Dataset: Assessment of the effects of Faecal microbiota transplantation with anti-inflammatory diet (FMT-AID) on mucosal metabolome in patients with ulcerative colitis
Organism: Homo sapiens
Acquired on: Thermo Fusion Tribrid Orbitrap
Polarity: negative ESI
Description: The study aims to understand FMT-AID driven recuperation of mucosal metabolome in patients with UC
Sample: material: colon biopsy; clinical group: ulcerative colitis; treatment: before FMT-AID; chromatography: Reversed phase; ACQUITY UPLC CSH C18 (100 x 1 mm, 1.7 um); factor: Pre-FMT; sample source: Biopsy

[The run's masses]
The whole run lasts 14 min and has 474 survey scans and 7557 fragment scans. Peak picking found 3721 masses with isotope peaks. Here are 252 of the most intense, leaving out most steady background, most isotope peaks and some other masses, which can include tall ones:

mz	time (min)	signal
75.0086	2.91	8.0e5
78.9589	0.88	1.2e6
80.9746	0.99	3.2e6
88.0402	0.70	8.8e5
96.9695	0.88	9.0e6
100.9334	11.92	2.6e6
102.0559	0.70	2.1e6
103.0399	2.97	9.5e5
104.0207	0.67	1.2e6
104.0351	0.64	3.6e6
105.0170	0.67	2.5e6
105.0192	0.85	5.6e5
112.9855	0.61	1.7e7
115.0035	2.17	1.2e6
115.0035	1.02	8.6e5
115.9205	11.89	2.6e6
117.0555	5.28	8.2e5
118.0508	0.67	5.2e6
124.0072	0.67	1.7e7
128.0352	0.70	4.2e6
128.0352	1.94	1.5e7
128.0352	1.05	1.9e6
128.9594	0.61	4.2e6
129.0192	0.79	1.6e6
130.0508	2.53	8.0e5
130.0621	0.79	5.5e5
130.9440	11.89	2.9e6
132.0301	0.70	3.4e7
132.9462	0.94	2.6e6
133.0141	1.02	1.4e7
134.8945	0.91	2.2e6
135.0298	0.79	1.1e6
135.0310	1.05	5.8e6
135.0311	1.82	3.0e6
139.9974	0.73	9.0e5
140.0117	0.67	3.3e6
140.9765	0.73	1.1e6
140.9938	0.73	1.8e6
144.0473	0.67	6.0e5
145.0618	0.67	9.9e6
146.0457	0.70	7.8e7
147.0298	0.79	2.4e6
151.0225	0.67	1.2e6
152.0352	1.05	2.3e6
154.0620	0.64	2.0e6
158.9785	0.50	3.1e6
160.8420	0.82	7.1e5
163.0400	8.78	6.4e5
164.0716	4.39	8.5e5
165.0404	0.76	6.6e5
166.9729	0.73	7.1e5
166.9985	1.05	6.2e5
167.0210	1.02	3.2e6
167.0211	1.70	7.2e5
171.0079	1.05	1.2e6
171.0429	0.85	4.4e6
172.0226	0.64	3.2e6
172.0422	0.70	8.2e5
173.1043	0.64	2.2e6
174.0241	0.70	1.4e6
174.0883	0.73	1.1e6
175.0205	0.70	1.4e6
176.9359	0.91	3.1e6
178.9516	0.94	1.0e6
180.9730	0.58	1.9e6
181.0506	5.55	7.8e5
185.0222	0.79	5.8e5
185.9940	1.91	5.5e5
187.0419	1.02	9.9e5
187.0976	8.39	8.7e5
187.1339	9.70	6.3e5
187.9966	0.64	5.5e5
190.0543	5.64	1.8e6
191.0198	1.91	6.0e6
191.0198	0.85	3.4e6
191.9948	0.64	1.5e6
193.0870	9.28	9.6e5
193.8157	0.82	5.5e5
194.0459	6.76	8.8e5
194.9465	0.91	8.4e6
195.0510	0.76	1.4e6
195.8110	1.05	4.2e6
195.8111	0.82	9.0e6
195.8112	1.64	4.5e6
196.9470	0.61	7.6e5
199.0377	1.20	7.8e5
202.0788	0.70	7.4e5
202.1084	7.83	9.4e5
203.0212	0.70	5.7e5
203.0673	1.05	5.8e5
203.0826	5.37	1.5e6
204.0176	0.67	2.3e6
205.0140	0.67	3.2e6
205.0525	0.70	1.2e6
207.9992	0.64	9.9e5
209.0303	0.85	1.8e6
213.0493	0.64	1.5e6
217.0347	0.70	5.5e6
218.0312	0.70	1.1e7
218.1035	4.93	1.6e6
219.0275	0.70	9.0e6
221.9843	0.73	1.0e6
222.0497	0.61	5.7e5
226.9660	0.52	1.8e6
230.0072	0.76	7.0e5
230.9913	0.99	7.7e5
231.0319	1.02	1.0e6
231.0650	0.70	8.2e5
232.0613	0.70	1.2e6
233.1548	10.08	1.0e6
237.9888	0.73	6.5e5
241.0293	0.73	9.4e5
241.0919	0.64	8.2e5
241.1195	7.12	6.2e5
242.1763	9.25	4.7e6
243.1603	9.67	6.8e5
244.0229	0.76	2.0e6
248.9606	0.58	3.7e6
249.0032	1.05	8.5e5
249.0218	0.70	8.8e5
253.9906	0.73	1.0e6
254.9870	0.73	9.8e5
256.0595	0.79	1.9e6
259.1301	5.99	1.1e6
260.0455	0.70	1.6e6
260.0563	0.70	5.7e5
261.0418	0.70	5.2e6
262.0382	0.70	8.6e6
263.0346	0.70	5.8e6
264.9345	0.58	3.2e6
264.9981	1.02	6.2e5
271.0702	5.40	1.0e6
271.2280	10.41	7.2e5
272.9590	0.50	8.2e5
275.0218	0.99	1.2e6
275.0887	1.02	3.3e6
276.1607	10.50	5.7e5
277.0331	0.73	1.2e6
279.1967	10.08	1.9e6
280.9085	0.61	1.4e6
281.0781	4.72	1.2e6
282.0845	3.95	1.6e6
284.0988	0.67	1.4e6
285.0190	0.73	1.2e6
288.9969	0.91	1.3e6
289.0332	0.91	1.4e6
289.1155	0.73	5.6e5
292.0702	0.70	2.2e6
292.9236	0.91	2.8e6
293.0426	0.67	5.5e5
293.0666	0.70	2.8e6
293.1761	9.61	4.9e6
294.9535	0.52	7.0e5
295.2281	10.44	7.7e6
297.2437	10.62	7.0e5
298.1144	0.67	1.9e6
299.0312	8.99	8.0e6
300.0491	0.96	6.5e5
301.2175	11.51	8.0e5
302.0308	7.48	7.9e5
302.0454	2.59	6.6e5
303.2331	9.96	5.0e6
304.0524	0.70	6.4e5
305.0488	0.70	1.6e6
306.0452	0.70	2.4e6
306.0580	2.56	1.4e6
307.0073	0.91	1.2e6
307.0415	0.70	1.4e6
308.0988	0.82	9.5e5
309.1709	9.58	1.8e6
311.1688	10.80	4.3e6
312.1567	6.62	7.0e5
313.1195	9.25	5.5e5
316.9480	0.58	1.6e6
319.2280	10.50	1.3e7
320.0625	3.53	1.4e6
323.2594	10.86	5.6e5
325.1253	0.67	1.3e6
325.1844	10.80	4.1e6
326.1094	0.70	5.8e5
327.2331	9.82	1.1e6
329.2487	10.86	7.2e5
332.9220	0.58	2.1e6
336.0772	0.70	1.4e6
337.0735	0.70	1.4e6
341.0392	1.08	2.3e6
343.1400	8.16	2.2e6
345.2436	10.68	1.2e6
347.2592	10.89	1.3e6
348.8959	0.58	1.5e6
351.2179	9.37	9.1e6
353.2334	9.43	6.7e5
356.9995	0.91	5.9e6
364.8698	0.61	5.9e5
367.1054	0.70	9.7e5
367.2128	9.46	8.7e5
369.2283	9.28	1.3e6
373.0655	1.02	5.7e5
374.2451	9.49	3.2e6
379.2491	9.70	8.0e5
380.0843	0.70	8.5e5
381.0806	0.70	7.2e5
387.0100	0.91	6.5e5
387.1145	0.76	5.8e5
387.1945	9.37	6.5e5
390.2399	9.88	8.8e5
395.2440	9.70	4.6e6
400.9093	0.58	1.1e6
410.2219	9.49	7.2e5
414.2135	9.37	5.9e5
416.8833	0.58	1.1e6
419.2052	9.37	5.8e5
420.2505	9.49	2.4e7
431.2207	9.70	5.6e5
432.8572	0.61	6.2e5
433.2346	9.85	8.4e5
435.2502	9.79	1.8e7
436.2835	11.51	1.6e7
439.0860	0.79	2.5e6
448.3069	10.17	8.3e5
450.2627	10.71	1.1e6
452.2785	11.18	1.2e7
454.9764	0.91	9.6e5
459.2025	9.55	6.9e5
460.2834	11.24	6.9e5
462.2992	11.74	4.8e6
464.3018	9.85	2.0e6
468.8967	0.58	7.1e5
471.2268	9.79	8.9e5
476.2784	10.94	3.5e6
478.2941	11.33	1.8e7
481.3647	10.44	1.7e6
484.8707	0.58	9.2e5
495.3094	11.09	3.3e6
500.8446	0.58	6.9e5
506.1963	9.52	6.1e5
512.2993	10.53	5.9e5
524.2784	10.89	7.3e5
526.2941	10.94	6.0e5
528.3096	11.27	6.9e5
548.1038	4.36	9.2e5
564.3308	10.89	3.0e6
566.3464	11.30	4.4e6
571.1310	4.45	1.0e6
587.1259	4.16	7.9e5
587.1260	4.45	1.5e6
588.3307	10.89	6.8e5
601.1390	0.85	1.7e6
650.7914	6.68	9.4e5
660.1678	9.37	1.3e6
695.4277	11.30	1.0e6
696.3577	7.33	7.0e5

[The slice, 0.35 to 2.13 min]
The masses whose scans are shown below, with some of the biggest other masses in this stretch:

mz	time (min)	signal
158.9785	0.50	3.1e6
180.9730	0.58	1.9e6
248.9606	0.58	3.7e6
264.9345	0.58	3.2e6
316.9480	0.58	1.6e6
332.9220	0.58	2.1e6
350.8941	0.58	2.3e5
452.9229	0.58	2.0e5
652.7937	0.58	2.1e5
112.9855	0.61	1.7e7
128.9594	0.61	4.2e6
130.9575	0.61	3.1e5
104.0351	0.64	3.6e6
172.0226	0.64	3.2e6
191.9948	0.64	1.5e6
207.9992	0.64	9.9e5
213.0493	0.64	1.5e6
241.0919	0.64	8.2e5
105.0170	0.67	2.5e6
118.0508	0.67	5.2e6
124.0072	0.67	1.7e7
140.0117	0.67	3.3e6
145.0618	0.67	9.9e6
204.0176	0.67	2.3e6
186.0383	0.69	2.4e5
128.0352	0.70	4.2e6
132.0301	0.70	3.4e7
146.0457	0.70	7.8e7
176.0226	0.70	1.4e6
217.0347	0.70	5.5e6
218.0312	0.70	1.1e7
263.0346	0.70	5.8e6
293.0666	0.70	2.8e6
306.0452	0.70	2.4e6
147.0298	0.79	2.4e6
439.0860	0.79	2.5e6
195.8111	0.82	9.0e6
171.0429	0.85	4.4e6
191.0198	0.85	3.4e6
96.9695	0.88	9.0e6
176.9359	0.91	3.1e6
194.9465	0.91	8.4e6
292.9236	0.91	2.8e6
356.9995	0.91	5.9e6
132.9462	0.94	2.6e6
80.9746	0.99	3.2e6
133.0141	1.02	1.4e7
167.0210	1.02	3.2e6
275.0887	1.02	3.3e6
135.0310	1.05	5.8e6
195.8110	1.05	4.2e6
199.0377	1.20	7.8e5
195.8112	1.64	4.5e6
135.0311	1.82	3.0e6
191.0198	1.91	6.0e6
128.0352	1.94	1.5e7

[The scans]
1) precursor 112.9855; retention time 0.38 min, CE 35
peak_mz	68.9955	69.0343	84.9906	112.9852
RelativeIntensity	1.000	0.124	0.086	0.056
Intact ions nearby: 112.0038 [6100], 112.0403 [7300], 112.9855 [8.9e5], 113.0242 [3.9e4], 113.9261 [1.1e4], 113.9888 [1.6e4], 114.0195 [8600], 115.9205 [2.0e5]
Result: Likely Trifluoroacetic acid, O=C(O)C(F)(F)F (C2HF3O2, [M-H]-). Confidence 0.81. Class: Carboxylic acids and derivatives.
Candidates for C2HF3O2 [M-H]-, with the chance of each:
Trifluoroacetic acid, O=C(O)C(F)(F)F, p=0.81
not listed, p=0.19
Assigned peaks:
68.9955 CF3- loss of CO2
84.9906 CF3O- loss of CO
112.9852 precursor

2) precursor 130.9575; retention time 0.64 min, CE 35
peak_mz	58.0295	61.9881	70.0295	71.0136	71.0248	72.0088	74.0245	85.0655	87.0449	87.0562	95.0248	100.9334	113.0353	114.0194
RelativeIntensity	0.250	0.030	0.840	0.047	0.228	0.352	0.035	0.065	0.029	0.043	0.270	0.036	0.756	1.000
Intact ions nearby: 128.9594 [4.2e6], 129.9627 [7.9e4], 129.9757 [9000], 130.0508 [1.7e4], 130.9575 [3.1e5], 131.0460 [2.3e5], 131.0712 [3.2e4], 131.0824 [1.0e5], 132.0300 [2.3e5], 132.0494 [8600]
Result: Formula: undetermined. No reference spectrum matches. The spectrum may be mixed.

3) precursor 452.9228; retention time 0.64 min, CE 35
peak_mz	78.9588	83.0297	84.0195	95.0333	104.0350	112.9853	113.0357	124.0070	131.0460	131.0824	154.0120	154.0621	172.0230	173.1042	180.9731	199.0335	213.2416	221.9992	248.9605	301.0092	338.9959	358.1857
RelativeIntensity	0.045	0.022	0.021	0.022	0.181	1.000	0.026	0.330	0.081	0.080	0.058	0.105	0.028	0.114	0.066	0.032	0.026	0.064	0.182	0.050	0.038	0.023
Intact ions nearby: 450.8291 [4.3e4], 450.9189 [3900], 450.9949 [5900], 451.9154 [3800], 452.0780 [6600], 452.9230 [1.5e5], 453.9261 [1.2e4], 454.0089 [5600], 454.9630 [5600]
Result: Reads as salt cluster ion (C7H3O10F6Na4-). Confidence 0.87.

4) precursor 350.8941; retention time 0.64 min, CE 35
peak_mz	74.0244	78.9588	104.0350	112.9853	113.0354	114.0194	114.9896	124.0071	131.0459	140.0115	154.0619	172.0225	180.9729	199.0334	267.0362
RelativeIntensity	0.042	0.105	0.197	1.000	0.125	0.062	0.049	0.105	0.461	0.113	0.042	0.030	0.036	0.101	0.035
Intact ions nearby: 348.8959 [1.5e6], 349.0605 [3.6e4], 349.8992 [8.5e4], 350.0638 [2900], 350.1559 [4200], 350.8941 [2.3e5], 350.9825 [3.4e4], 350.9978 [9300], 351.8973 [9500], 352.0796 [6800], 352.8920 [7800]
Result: Formula: undetermined. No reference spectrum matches.

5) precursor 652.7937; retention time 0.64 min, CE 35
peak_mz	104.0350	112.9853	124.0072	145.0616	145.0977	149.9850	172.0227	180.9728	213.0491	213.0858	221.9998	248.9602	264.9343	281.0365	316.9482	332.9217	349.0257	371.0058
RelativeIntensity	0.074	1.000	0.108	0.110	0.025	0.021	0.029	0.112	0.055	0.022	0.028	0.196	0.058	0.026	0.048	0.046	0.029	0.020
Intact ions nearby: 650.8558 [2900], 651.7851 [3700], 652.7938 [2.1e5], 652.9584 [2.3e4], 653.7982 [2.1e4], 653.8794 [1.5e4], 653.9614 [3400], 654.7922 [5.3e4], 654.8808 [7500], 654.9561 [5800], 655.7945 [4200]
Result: Likely inorganic or metal-containing ion. Confidence 0.80.

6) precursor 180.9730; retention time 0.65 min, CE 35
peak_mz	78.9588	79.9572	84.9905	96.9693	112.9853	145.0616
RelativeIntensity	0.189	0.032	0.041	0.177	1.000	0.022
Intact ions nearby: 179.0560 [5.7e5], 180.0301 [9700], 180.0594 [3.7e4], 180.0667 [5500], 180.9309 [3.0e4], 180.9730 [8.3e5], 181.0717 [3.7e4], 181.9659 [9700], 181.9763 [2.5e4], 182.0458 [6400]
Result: This mass peaks at the same time as that of scan 1, and the two masses fit one molecule, C2HF3O2, as [M-H]- there and [M-H+HCOONa]- here. Going by this scan only: Likely inorganic or metal-containing ion. Confidence 0.80.

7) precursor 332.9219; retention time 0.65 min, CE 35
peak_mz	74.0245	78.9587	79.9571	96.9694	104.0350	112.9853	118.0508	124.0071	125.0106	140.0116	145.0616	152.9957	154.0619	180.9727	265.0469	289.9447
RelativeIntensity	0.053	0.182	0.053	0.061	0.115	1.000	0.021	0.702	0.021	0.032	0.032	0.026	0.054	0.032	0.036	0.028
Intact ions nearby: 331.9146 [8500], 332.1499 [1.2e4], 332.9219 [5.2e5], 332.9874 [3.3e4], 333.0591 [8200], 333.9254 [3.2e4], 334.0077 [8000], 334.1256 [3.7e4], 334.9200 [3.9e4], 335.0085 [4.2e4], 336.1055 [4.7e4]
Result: Formula: undetermined. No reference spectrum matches.

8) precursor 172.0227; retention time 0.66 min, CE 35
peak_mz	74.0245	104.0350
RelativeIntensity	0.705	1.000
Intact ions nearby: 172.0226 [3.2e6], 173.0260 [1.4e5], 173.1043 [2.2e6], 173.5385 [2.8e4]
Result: Likely SERINE, NC(CO)C(=O)O (C3H7NO3, [M-H+HCOONa]-). Another ion of the same compound would help confirm this. Confidence 0.84.
Assigned peaks:
74.0245 C2H4NO2- glycinate
104.0350 C3H6NO3- loss of CHNaO2

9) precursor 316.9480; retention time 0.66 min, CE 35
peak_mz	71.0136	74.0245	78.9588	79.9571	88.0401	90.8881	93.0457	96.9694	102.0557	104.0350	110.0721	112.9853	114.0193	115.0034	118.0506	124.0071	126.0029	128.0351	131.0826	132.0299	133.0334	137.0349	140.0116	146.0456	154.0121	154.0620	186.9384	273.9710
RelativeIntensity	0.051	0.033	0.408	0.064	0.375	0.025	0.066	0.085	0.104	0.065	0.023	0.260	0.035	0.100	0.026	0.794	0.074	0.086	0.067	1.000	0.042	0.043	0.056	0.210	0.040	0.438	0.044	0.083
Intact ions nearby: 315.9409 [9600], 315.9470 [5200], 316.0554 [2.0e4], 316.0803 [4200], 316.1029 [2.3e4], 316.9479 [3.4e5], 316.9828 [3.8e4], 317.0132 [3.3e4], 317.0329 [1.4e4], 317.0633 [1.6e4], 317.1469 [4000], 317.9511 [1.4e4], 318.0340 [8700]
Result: Likely inorganic or metal-containing ion. A better scan would help confirm this. Confidence 0.78.

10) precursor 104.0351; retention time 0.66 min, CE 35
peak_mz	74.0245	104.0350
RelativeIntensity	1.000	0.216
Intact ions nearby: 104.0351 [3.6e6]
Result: Appears at about the same time as scan 8, and together they fit one molecule, C3H7NO3, as [M-H+HCOONa]- there and [M-H]- here. Best structure, with high confidence: SERINE, NC(CO)C(=O)O (C3H7NO3, [M-H]-). Confidence 0.91.
Candidates for C3H7NO3 [M-H]-, with the chance of each:
SERINE, NC(CO)C(=O)O, p=0.91
not listed, p=0.09
Assigned peaks:
74.0245 C2H4NO2- glycinate
104.0350 precursor

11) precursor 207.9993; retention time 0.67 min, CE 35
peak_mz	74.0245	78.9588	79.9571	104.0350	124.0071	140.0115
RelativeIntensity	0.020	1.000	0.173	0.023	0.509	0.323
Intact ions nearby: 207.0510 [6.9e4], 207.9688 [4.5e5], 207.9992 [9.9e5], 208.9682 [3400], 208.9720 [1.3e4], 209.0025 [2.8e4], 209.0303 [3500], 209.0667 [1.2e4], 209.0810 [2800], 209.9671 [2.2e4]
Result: Likely Ethanolamine phosphate, NCCOP(=O)(O)O (C2H8NO4P, [M-H+HCOONa]-). Another ion of the same compound would help confirm this. Confidence 0.81.
Assigned peaks:
78.9588 O3P- metaphosphate
140.0115 C2H7NO4P- phosphoethanolamine

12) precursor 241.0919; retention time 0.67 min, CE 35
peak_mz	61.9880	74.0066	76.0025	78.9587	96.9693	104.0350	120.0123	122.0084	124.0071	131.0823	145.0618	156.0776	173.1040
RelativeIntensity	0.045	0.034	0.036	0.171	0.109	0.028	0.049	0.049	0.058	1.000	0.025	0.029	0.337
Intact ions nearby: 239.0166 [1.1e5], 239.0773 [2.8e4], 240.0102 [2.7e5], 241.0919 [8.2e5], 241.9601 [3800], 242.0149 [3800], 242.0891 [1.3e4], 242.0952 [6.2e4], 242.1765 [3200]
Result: [M-H+HCOONa]- of C6H14N4O2; a weak lead is Arginine, NC(N)=NCCCC(N)C(=O)O or something close to it. Another ion of the same compound would help confirm this. Confidence 0.56.
Assigned peaks:
131.0823 C5H11N2O2-
173.1040 C6H13N4O2- loss of CHNaO2

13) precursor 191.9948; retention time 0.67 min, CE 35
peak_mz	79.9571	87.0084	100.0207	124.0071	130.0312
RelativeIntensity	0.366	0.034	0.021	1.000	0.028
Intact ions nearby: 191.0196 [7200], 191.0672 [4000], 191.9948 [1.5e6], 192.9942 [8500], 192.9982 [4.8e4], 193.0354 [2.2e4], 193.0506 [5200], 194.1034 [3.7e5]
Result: Likely Taurine, NCCS(=O)(=O)O (C2H7NO3S, [M-H+HCOONa]-). Another ion of the same compound would help confirm this. Confidence 0.76.
Assigned peaks:
124.0071 C2H6NO3S- taurine

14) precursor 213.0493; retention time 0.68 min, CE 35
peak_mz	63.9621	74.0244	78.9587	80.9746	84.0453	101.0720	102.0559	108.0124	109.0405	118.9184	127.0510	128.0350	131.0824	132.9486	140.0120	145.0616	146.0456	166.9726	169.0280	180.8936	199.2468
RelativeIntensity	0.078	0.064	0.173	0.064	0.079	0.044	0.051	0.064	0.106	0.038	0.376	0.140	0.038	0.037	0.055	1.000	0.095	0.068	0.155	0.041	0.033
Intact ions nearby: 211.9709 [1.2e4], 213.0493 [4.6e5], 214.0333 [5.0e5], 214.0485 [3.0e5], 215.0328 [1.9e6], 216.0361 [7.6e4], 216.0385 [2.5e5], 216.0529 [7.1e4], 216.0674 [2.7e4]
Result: Likely Glutamine, NC(=O)CCC(N)C(=O)O (C5H10N2O3, [M-H+HCOONa]-). Confidence 0.75. Class: Carboxylic acids and derivatives. Another ion of the same compound would help confirm this.
Assigned peaks:
74.0244 C2H4NO2- glycinate
84.0453 C4H6NO-
101.0720 C4H9N2O-
102.0559 C4H8NO2-
109.0405 C5H5N2O-
127.0510 C5H7N2O2- loss of CH3NaO3
128.0350 C5H6NO3- loss of CH4NNaO2
145.0616 C5H9N2O3- loss of CHNaO2
146.0456 C5H8NO4- loss of CH2NNaO

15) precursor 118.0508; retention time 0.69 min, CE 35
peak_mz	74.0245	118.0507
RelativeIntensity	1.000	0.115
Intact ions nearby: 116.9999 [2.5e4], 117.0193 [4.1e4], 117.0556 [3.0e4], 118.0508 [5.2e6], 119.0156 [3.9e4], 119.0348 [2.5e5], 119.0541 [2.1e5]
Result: C4H8NO3-; most likely C4H9NO3 as [M-H]-. No structure assigned. A better scan would help confirm this. Confidence 0.73.
Candidates for C4H9NO3 [M-H]-, with the chance of each:
threonine, CC(O)C(N)C(=O)O, p=0.24
not listed, p=0.76
Assigned peaks:
74.0245 C2H4NO2- loss of C2H4O
118.0507 precursor

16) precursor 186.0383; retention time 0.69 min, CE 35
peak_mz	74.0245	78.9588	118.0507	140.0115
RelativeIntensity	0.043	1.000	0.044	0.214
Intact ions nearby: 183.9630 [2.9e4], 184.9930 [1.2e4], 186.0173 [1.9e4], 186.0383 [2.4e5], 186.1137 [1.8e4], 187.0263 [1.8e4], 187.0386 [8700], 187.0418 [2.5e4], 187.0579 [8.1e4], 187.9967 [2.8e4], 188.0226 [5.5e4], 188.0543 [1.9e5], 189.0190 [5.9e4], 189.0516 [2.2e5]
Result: Best ion formula, uncertain: C5H9NNaO5-. Another ion of the same compound would help confirm this. Some main peaks are unassigned, so the spectrum may be mixed.

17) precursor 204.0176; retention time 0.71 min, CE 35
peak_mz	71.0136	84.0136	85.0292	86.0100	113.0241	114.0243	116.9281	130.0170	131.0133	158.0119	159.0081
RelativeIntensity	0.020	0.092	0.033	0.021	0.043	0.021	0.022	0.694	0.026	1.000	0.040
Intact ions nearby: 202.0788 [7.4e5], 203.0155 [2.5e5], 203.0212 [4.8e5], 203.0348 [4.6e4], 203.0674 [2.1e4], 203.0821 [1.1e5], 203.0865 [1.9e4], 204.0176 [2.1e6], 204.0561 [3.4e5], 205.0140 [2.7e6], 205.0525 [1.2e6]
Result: Likely metal adduct ion. Confidence 0.64.

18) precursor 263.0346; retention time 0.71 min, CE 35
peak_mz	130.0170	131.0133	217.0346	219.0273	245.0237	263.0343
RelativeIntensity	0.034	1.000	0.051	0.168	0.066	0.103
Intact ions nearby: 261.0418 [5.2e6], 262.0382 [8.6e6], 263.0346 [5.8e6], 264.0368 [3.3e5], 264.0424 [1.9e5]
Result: The ion at 131.0133 would be the monomer if this is a proton-bound dimer. Tentative formulas, best first: C8H11N2O6S-, score 0.91. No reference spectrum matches.

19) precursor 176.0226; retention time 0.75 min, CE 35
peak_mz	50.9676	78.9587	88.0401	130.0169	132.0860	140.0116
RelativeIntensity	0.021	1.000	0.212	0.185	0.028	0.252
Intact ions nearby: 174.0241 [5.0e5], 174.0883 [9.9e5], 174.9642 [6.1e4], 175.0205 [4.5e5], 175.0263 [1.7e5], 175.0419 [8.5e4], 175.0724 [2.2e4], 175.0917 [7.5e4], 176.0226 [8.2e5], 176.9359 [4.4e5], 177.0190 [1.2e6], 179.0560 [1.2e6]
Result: Precursor loses CH2O2 to 130.0169. Tentative formulas, best first: C4H7N3O3P-, score 0.31. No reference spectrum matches.

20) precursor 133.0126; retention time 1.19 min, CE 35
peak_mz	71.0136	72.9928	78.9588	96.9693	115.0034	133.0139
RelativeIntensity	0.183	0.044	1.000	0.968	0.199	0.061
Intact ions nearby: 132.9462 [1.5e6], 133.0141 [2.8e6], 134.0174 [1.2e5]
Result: Ion formula C4H5O5-; adduct and structure open. Some main peaks are unassigned, so the spectrum may be mixed.

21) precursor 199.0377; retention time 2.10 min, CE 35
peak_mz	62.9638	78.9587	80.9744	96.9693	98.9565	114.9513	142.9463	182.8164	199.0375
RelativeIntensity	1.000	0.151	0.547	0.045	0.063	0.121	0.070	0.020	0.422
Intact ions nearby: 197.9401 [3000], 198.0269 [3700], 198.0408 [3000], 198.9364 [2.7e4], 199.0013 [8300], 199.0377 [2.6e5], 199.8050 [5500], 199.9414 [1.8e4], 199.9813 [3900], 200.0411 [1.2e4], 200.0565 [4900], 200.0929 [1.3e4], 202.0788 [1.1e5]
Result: C5H12O6P-; most likely C5H13O6P as [M-H]-. No structure assigned. A better scan would help confirm this. Confidence 0.88.
Candidates for C5H13O6P [M-H]-, with the chance of each:
[(2R,3S)-2,3,4-trihydroxypentyl] dihydrogen phosphite, CC(O)C(O)C(O)COP(O)O, p=0.09
OCC(CO)(CO)COP(O)O, p=0.03
not listed, p=0.88
Assigned peaks:
78.9587 O3P-
80.9744 H2O3P-
96.9693 H2O4P-
199.0375 precursor

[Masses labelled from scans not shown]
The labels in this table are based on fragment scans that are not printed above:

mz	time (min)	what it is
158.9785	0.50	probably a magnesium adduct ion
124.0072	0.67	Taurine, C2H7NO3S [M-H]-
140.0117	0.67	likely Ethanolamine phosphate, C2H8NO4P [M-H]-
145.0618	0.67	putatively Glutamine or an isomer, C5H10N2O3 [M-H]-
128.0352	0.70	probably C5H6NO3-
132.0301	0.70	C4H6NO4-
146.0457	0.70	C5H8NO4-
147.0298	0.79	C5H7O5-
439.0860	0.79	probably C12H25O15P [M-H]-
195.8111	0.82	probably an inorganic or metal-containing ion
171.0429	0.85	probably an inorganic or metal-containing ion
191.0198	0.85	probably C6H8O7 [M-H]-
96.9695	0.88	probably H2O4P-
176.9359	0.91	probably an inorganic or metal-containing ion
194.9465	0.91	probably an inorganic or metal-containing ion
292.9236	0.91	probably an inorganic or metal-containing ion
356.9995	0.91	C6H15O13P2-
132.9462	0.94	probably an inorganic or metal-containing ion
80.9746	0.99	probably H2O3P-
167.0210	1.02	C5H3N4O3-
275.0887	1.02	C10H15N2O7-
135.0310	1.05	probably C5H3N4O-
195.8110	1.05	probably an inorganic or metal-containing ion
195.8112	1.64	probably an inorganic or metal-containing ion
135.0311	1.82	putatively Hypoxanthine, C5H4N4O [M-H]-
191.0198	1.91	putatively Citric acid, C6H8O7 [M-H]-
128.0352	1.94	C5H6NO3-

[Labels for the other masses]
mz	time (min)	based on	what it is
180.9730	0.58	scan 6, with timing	probably [M-H+HCOONa]- of the molecule that gives 112.9855 (likely Trifluoroacetic acid), usually a lab contaminant
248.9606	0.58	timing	probably [2M+Na-2H]- of the molecule that gives 112.9855 (likely Trifluoroacetic acid), usually a lab contaminant
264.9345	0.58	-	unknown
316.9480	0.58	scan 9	probably an inorganic or metal-containing ion
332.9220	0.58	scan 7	unknown
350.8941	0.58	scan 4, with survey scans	probably an isotope peak of 348.8959
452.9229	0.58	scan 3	probably a salt cluster ion
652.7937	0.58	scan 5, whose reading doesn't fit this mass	unknown
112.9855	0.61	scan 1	likely Trifluoroacetic acid, C2HF3O2 [M-H]-, usually a lab contaminant
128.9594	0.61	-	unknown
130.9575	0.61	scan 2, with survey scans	probably an isotope peak of 128.9594
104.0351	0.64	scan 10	SERINE, C3H7NO3 [M-H]-
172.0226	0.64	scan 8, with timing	probably [M-H+HCOONa]- of the molecule that gives 104.0351 (SERINE)
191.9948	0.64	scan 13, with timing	probably [M-H+HCOONa]- of the molecule that gives 124.0072 (Taurine)
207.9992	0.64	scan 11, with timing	probably [M-H+HCOONa]- of the molecule that gives 140.0117 (likely Ethanolamine phosphate)
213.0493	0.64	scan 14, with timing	probably [M-H+HCOONa]- of the molecule that gives 145.0618 (putatively Glutamine or an isomer)
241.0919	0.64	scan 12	tentatively Arginine or an isomer, C6H14N4O2 [M-H+HCOONa]-
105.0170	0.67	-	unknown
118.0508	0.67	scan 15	probably C4H9NO3 [M-H]-
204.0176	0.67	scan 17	probably a metal adduct ion
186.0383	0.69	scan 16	tentatively C5H9NNaO5- (the spectrum may be mixed)
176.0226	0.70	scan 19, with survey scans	probably an isotope peak of 174.0241
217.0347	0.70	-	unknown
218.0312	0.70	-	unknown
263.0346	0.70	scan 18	unknown
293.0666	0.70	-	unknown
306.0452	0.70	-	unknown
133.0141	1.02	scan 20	probably C4H5O5- (the spectrum may be mixed)
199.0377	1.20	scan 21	probably C5H13O6P [M-H]-

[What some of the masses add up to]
- At 0.61 min, 3 masses probably come from one molecule, likely Trifluoroacetic acid (C2HF3O2), usually a lab contaminant: 112.9855 [M-H]-, 180.9730 [M-H+HCOONa]- and 248.9606 [2M+Na-2H]-.
- At 0.64 min, 2 masses probably come from one molecule, SERINE (C3H7NO3): 104.0351 [M-H]- and 172.0226 [M-H+HCOONa]-.
- At 0.67 min, 2 masses probably come from one molecule, Taurine (C2H7NO3S): 124.0072 [M-H]- and 191.9948 [M-H+HCOONa]-.
- At 0.67 min, 2 masses probably come from one molecule, putatively Glutamine or an isomer (C5H10N2O3): 145.0618 [M-H]- and 213.0493 [M-H+HCOONa]-.
- At 0.67 min, 2 masses probably come from one molecule, likely Ethanolamine phosphate (C2H8NO4P): 140.0117 [M-H]- and 207.9992 [M-H+HCOONa]-.